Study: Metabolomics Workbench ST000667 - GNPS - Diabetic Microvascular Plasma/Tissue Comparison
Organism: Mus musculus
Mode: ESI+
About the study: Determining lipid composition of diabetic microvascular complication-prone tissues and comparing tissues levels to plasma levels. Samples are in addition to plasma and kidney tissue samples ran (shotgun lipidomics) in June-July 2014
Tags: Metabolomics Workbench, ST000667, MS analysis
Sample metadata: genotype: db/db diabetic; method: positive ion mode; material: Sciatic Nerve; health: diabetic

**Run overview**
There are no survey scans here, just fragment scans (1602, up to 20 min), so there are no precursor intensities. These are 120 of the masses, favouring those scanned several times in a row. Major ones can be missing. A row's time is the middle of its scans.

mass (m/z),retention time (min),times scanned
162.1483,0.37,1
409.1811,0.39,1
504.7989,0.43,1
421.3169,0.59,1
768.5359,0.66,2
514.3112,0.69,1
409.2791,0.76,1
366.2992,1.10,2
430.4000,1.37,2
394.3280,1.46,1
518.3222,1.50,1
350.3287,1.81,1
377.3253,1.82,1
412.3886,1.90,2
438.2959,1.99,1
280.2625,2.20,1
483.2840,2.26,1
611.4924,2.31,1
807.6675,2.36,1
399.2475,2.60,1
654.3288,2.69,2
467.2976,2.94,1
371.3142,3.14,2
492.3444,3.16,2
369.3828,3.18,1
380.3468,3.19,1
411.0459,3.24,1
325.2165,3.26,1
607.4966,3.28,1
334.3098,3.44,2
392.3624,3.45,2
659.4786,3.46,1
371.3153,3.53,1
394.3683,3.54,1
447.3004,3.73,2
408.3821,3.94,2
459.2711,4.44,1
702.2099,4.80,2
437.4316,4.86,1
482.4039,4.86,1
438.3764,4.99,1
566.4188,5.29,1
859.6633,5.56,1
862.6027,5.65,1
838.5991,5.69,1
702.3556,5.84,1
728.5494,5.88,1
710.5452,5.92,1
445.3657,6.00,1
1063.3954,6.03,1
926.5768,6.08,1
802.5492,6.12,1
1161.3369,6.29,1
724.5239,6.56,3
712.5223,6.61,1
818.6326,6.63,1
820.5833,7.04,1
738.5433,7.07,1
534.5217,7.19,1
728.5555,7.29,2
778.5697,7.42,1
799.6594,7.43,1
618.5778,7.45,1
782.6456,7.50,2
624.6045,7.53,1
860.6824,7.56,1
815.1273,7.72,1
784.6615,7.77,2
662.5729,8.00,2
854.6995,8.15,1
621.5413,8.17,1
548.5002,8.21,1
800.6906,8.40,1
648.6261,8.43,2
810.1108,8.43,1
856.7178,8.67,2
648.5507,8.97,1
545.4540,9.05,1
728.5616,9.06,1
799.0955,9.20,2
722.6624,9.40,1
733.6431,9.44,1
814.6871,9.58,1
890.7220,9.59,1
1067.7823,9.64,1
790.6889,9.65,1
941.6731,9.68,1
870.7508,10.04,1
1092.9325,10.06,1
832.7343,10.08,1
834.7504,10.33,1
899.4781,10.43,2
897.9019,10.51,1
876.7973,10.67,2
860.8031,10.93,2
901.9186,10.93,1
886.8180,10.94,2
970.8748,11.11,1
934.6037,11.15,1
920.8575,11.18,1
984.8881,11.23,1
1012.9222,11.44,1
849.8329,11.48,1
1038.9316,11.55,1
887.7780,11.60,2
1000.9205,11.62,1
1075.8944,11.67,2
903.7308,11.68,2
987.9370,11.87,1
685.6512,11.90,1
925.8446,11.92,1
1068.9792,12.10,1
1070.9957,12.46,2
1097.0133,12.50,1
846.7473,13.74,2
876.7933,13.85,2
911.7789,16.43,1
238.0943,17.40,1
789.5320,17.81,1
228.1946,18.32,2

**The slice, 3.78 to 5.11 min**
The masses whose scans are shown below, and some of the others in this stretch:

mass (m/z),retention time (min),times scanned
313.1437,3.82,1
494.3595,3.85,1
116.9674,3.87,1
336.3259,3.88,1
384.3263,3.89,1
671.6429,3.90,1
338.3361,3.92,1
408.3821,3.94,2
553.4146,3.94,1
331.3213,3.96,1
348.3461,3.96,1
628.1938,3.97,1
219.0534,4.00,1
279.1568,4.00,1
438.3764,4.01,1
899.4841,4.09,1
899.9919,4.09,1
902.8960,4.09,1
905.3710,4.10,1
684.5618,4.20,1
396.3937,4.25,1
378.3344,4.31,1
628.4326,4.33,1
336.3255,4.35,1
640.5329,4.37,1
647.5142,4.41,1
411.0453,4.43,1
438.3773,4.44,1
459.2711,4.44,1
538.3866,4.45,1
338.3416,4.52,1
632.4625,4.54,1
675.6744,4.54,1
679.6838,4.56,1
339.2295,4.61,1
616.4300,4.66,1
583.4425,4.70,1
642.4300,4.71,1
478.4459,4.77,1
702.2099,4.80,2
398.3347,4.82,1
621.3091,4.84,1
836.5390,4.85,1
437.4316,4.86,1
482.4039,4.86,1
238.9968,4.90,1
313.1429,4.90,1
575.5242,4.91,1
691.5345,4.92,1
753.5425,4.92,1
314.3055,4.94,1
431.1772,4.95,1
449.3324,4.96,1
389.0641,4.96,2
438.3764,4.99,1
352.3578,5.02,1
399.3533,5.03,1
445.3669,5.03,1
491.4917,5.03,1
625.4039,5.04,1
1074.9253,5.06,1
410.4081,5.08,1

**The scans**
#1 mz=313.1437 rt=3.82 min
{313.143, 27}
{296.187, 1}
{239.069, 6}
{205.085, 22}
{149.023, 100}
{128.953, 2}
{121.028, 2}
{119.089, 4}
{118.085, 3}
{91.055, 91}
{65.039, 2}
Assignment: [M+H]+ of C19H20O4; probably Benzyl butyl phthalate, CCCCOC(=O)c1ccccc1C(=O)OCc1ccccc1 or a near isomer.
Ranked candidates for C19H20O4 [M+H]+:
  Benzyl butyl phthalate, CCCCOC(=O)c1ccccc1C(=O)OCc1ccccc1 0.45
  something else 0.55
Fragment ions:
  91.055 C7H7+
  149.023 C8H5O3+
  205.085 C12H13O3+
  239.069 C15H11O3+ (C4H10O lost)
  313.143 C19H21O4+ (precursor)

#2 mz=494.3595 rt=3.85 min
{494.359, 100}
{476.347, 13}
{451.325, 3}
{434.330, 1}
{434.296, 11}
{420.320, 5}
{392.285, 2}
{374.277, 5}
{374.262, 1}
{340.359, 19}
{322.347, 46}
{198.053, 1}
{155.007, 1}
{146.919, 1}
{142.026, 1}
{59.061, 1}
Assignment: Likely the lipid LPE O-20:1 (C25H52NO6P, [M+H]+).
Fragment ions:
  322.347 C22H44N+
  340.359 C22H46NO+
  476.347 C25H51NO5P+ (H2O lost)
  494.359 C25H53NO6P+ (precursor)

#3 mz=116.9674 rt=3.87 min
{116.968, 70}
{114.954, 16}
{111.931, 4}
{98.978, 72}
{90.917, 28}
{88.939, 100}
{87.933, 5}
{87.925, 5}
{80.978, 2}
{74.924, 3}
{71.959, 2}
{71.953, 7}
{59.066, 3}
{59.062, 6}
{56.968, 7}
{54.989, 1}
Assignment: Likely inorganic or metal-containing ion.

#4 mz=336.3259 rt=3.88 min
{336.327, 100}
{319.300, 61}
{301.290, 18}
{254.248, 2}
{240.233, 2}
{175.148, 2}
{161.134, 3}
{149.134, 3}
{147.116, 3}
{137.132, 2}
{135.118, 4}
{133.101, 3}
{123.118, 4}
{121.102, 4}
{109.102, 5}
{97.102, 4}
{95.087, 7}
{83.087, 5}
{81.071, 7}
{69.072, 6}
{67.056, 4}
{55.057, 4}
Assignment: Ion formula C22H42NO+; adduct and structure open.
Fragment ions:
  97.102 C7H13+
  109.102 C8H13+
  121.102 C9H13+
  123.118 C9H15+
  133.101 C10H13+
  135.118 C10H15+
  147.116 C11H15+
  149.134 C11H17+
  240.233 C15H30NO+ (C7H12 lost)
  301.290 C22H37+ (H2O + NH3 lost)
  319.300 C22H39O+ (NH3 lost)
  336.327 C22H42NO+ (precursor)

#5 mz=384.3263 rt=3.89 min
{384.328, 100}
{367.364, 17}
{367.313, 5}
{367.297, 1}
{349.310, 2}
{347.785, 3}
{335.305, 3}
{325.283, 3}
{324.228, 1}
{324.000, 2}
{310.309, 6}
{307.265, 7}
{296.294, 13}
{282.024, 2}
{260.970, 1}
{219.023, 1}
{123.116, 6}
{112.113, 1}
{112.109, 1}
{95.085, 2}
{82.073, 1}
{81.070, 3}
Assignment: Small ions: 112.113 C7H14N+, 95.085 C7H11+, 81.070 C6H9+. Formula: undetermined. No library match.

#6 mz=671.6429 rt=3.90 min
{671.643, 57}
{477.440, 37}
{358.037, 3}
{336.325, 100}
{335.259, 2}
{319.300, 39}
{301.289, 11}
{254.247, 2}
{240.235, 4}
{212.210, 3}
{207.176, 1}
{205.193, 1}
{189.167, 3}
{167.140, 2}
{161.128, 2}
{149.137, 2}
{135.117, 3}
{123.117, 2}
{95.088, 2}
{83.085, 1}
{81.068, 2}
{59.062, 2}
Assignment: Ion formula C44H83N2O2+; adduct and structure open.
Fragment ions:
  301.289 C22H37+
  319.300 C22H39O+
  336.325 C22H42NO+
  477.440 C30H57N2O2+
  671.643 C44H83N2O2+ (precursor)

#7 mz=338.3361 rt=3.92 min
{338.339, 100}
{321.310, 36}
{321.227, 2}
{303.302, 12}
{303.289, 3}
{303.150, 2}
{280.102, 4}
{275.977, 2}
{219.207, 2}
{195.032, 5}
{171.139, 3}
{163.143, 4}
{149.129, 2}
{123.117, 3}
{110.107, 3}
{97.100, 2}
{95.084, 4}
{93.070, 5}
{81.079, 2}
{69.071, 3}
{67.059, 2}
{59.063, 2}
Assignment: Precursor loses H2O + NH3 to 303.302. Small ions: 123.117 C9H15+, 93.070 C7H9+, 69.071 C5H9+. Formula: undetermined. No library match.

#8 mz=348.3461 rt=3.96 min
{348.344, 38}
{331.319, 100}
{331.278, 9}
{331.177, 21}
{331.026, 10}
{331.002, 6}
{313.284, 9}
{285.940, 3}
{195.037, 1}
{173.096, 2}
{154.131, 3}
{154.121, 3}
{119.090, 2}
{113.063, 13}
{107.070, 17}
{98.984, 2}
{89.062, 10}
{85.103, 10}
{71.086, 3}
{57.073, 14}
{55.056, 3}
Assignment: Ion formula probably C20H46NO3+.
Ranked candidates for C20H42O3 [M+NH4]+:
  2-(2-hexadecoxyethoxy)ethanol, CCCCCCCCCCCCCCCCOCCOCCO 0.08
  something else 0.92
Fragment ions:
  107.070 C4H11O3+
  331.319 C20H43O3+ (NH3 lost)
  348.344 C20H46NO3+ (precursor)

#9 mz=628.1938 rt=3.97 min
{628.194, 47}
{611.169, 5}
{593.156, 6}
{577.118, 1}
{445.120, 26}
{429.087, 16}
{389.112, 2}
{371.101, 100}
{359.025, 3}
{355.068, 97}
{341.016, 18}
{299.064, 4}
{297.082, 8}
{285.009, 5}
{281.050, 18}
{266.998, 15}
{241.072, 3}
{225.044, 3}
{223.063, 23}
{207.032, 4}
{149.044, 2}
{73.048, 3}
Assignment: Candidate ion formulas, none certain: C30H34N3O10S+, score 0.08. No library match.

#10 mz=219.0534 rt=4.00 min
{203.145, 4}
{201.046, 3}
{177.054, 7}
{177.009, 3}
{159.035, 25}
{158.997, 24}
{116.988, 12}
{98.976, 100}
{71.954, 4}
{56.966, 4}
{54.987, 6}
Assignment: Likely metal adduct ion.

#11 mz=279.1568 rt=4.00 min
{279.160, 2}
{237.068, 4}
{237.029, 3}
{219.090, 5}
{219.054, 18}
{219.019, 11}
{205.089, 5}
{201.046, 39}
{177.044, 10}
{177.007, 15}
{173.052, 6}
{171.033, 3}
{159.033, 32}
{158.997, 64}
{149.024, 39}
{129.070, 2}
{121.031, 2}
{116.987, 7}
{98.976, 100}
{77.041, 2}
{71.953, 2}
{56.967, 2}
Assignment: Reads as calcium adduct ion (CaC10H27N2O4+).

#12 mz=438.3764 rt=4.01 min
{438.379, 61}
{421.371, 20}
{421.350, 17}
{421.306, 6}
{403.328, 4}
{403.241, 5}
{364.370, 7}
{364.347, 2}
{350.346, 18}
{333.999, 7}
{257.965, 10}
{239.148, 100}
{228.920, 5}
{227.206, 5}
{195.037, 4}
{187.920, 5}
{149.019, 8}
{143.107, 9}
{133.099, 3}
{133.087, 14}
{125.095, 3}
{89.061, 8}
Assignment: C23H52NO6+; most likely C23H48O6 as [M+NH4]+. No structure assigned. A better scan would help confirm this.
Ranked candidates for C23H48O6 [M+NH4]+:
  2-[2-[2-[2-(2-tridecoxyethoxy)ethoxy]ethoxy]ethoxy]ethanol, CCCCCCCCCCCCCOCCOCCOCCOCCOCCO 0.16
  CCCCCCCCCCCC(C)OCCOCCOCCOCCOCCO (in silico) 0.07
  CC(C)CC(C)CCCC(C)CCOCCOCCOCCOCCOCCO 0.03
  something else 0.74
Fragment ions:
  143.107 C8H15O2+
  239.148 C10H23O6+
  438.379 C23H52NO6+ (precursor)

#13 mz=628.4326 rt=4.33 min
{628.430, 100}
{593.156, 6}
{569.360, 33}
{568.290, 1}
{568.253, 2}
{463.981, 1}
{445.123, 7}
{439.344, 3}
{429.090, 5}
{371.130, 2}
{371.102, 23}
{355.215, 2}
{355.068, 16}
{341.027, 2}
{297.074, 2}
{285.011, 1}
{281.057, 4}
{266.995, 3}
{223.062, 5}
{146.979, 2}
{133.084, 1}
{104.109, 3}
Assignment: C32H64NNaO7P+; most likely C32H64NO7P as [M+Na]+. No structure assigned.

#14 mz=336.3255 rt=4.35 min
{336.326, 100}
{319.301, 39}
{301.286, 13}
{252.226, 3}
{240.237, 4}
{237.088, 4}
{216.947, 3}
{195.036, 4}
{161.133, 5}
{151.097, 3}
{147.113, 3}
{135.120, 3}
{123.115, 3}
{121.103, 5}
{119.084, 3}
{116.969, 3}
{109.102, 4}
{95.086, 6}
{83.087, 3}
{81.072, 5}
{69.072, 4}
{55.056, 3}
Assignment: Ion formula C22H42NO+; adduct and structure open.
Fragment ions:
  95.086 C7H11+
  109.102 C8H13+
  161.133 C12H17+
  319.301 C22H39O+ (NH3 lost)
  336.326 C22H42NO+ (precursor)

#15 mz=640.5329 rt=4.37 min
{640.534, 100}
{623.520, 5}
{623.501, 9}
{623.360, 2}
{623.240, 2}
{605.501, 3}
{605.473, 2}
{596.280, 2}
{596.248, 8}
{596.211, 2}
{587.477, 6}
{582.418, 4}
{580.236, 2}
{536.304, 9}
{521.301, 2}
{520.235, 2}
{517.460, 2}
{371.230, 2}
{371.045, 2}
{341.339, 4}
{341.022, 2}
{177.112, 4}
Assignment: Ion formula probably C34H74NO9+. The call may need more than this one scan.

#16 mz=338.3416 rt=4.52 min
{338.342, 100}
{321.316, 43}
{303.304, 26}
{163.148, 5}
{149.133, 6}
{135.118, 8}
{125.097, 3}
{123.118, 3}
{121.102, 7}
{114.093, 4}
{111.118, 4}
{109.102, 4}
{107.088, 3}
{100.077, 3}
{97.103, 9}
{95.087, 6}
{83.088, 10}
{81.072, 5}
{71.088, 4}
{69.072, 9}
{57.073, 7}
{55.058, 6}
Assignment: Ion formula C22H44NO+; adduct and structure open. Class: Fatty Acyls.
Fragment ions:
  100.077 C5H10NO+
  109.102 C8H13+
  111.118 C8H15+
  121.102 C9H13+
  123.118 C9H15+
  125.097 C8H13O+
  135.118 C10H15+
  149.133 C11H17+
  163.148 C12H19+
  303.304 C22H39+ (H2O + NH3 lost)
  321.316 C22H41O+ (NH3 lost)
  338.342 C22H44NO+ (precursor)

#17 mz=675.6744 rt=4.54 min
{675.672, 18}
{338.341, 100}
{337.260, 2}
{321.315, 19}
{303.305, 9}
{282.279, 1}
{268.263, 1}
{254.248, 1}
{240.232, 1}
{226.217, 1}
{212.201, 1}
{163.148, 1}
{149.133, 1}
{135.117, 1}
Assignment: Ion formula C44H87N2O2+; adduct and structure open. Class: Fatty Acyls.
Fragment ions:
  303.305 C22H39+
  321.315 C22H41O+
  338.341 C22H44NO+
  675.672 C44H87N2O2+ (precursor)

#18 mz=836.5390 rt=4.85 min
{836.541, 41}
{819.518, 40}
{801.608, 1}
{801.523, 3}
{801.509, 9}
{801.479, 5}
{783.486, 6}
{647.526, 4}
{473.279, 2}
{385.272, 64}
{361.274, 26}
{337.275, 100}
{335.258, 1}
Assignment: C46H79NO10P+; most likely C46H75O10P as [M+NH4]+. No structure assigned. Class: Glycerophospholipids.
Fragment ions:
  337.275 C21H37O3+
  361.274 C23H37O3+
  647.526 C40H71O6+
  801.509 C46H74O9P+ (H2O + NH3 lost)
  819.518 C46H76O10P+ (NH3 lost)
  836.541 C46H79NO10P+ (precursor)

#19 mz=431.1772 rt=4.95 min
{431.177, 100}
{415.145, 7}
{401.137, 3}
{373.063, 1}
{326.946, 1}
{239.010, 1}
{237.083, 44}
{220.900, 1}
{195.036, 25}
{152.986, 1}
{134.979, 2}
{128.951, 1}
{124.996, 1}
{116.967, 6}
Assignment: Ion formula probably C26H27N2O2S+.
Ranked candidates for C26H26N2O2S [M+H]+:
  CC(C)(C)c1ccc2oc(-c3ccc(-c4nc5cc(C(C)(C)C)ccc5o4)s3)nc2c1 0.46
  CC1(C)CCN2CCC(C)(C)c3c2c1cc1cc(-c2nc4ccccc4s2)c(=O)oc31 0.08
  something else 0.46
Fragment ions:
  195.036 C9H9NO2S+•
  237.083 C12H15NO2S+•
  415.145 C25H23N2O2S+ (CH4 lost)
  431.177 C26H27N2O2S+ (precursor)

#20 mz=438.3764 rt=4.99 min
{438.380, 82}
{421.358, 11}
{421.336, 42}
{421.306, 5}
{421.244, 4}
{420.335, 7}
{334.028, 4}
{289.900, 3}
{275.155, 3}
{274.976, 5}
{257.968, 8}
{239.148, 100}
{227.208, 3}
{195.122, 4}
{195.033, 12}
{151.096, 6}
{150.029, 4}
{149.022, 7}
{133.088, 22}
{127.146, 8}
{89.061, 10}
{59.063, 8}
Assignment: Ion formula probably C23H52NO6+.
Ranked candidates for C23H48O6 [M+NH4]+:
  2-[2-[2-[2-(2-tridecoxyethoxy)ethoxy]ethoxy]ethoxy]ethanol, CCCCCCCCCCCCCOCCOCCOCCOCCOCCO 0.20
  something else 0.80
Fragment ions:
  151.096 C6H15O4+
  239.148 C10H23O6+
  438.380 C23H52NO6+ (precursor)

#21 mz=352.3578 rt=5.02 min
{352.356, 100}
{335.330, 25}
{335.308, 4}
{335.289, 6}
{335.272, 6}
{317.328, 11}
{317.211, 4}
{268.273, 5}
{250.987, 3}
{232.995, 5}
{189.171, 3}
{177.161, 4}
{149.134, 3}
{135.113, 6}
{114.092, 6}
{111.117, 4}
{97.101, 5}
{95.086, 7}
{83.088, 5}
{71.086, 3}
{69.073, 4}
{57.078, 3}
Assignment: Ion formula probably C23H46NO+. A better scan would help confirm this.

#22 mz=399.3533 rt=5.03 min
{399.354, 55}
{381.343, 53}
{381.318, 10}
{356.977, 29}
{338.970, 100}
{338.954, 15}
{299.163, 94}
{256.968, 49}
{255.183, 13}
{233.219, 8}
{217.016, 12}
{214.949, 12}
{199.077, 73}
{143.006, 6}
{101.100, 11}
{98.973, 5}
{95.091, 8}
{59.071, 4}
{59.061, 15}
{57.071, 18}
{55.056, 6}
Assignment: Precursor loses H2O to 381.343. Small ions: 59.061 C2H7N2+. Formula: undetermined. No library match.

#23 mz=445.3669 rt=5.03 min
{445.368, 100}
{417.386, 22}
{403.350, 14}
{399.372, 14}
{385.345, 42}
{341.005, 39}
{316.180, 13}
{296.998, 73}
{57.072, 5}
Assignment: Ion formula probably C29H49O3+. A better scan would help confirm this.

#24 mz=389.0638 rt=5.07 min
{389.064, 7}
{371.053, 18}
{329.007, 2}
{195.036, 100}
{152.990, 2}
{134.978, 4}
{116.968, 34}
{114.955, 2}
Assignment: The ion at 195.036 would be the monomer if this is a proton-bound dimer. Formula: undetermined. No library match.

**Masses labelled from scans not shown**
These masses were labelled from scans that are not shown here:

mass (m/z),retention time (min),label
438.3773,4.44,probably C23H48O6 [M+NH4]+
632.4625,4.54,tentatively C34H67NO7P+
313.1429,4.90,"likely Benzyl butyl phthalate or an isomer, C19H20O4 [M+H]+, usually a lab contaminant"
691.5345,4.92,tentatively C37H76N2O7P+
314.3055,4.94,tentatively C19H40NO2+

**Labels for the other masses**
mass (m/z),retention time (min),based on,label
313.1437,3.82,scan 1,"likely Benzyl butyl phthalate or an isomer, C19H20O4 [M+H]+, usually a lab contaminant"
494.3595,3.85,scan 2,"likely LPE O-20:1, C25H52NO6P [M+H]+"
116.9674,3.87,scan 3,probably an inorganic or metal-containing ion
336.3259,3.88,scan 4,C22H42NO+
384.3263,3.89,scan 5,unassigned
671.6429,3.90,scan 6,C44H83N2O2+
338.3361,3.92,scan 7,unassigned
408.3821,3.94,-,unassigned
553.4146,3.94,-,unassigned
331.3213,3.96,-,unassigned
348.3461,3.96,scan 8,tentatively C20H46NO3+
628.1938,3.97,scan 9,unassigned
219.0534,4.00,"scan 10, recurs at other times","probably a metal adduct ion (perhaps background, or a peak's tail)"
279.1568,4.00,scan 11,probably a calcium adduct ion
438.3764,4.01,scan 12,probably C23H48O6 [M+NH4]+
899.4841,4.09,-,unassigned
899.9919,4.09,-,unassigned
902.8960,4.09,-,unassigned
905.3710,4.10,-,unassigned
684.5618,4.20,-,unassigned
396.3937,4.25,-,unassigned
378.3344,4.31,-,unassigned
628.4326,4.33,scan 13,probably C32H64NO7P [M+Na]+
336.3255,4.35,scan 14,C22H42NO+
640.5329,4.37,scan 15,tentatively C34H74NO9+
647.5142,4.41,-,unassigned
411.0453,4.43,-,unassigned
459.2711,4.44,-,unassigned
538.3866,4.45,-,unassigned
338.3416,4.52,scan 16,C22H44NO+
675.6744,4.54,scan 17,C44H87N2O2+
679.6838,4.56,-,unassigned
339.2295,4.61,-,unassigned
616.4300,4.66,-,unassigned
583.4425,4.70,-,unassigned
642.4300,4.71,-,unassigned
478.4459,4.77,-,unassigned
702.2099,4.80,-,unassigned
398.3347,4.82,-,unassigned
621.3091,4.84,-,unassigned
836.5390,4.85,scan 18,probably C46H75O10P [M+NH4]+
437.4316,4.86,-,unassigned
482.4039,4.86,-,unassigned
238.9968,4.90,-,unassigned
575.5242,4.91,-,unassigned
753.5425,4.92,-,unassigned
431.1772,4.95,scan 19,tentatively C26H27N2O2S+
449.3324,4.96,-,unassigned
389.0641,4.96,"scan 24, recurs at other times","unassigned (perhaps background, or a peak's tail)"
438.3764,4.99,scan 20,tentatively C23H52NO6+
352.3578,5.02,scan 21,tentatively C23H46NO+
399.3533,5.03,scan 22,unassigned
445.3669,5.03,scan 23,tentatively C29H49O3+
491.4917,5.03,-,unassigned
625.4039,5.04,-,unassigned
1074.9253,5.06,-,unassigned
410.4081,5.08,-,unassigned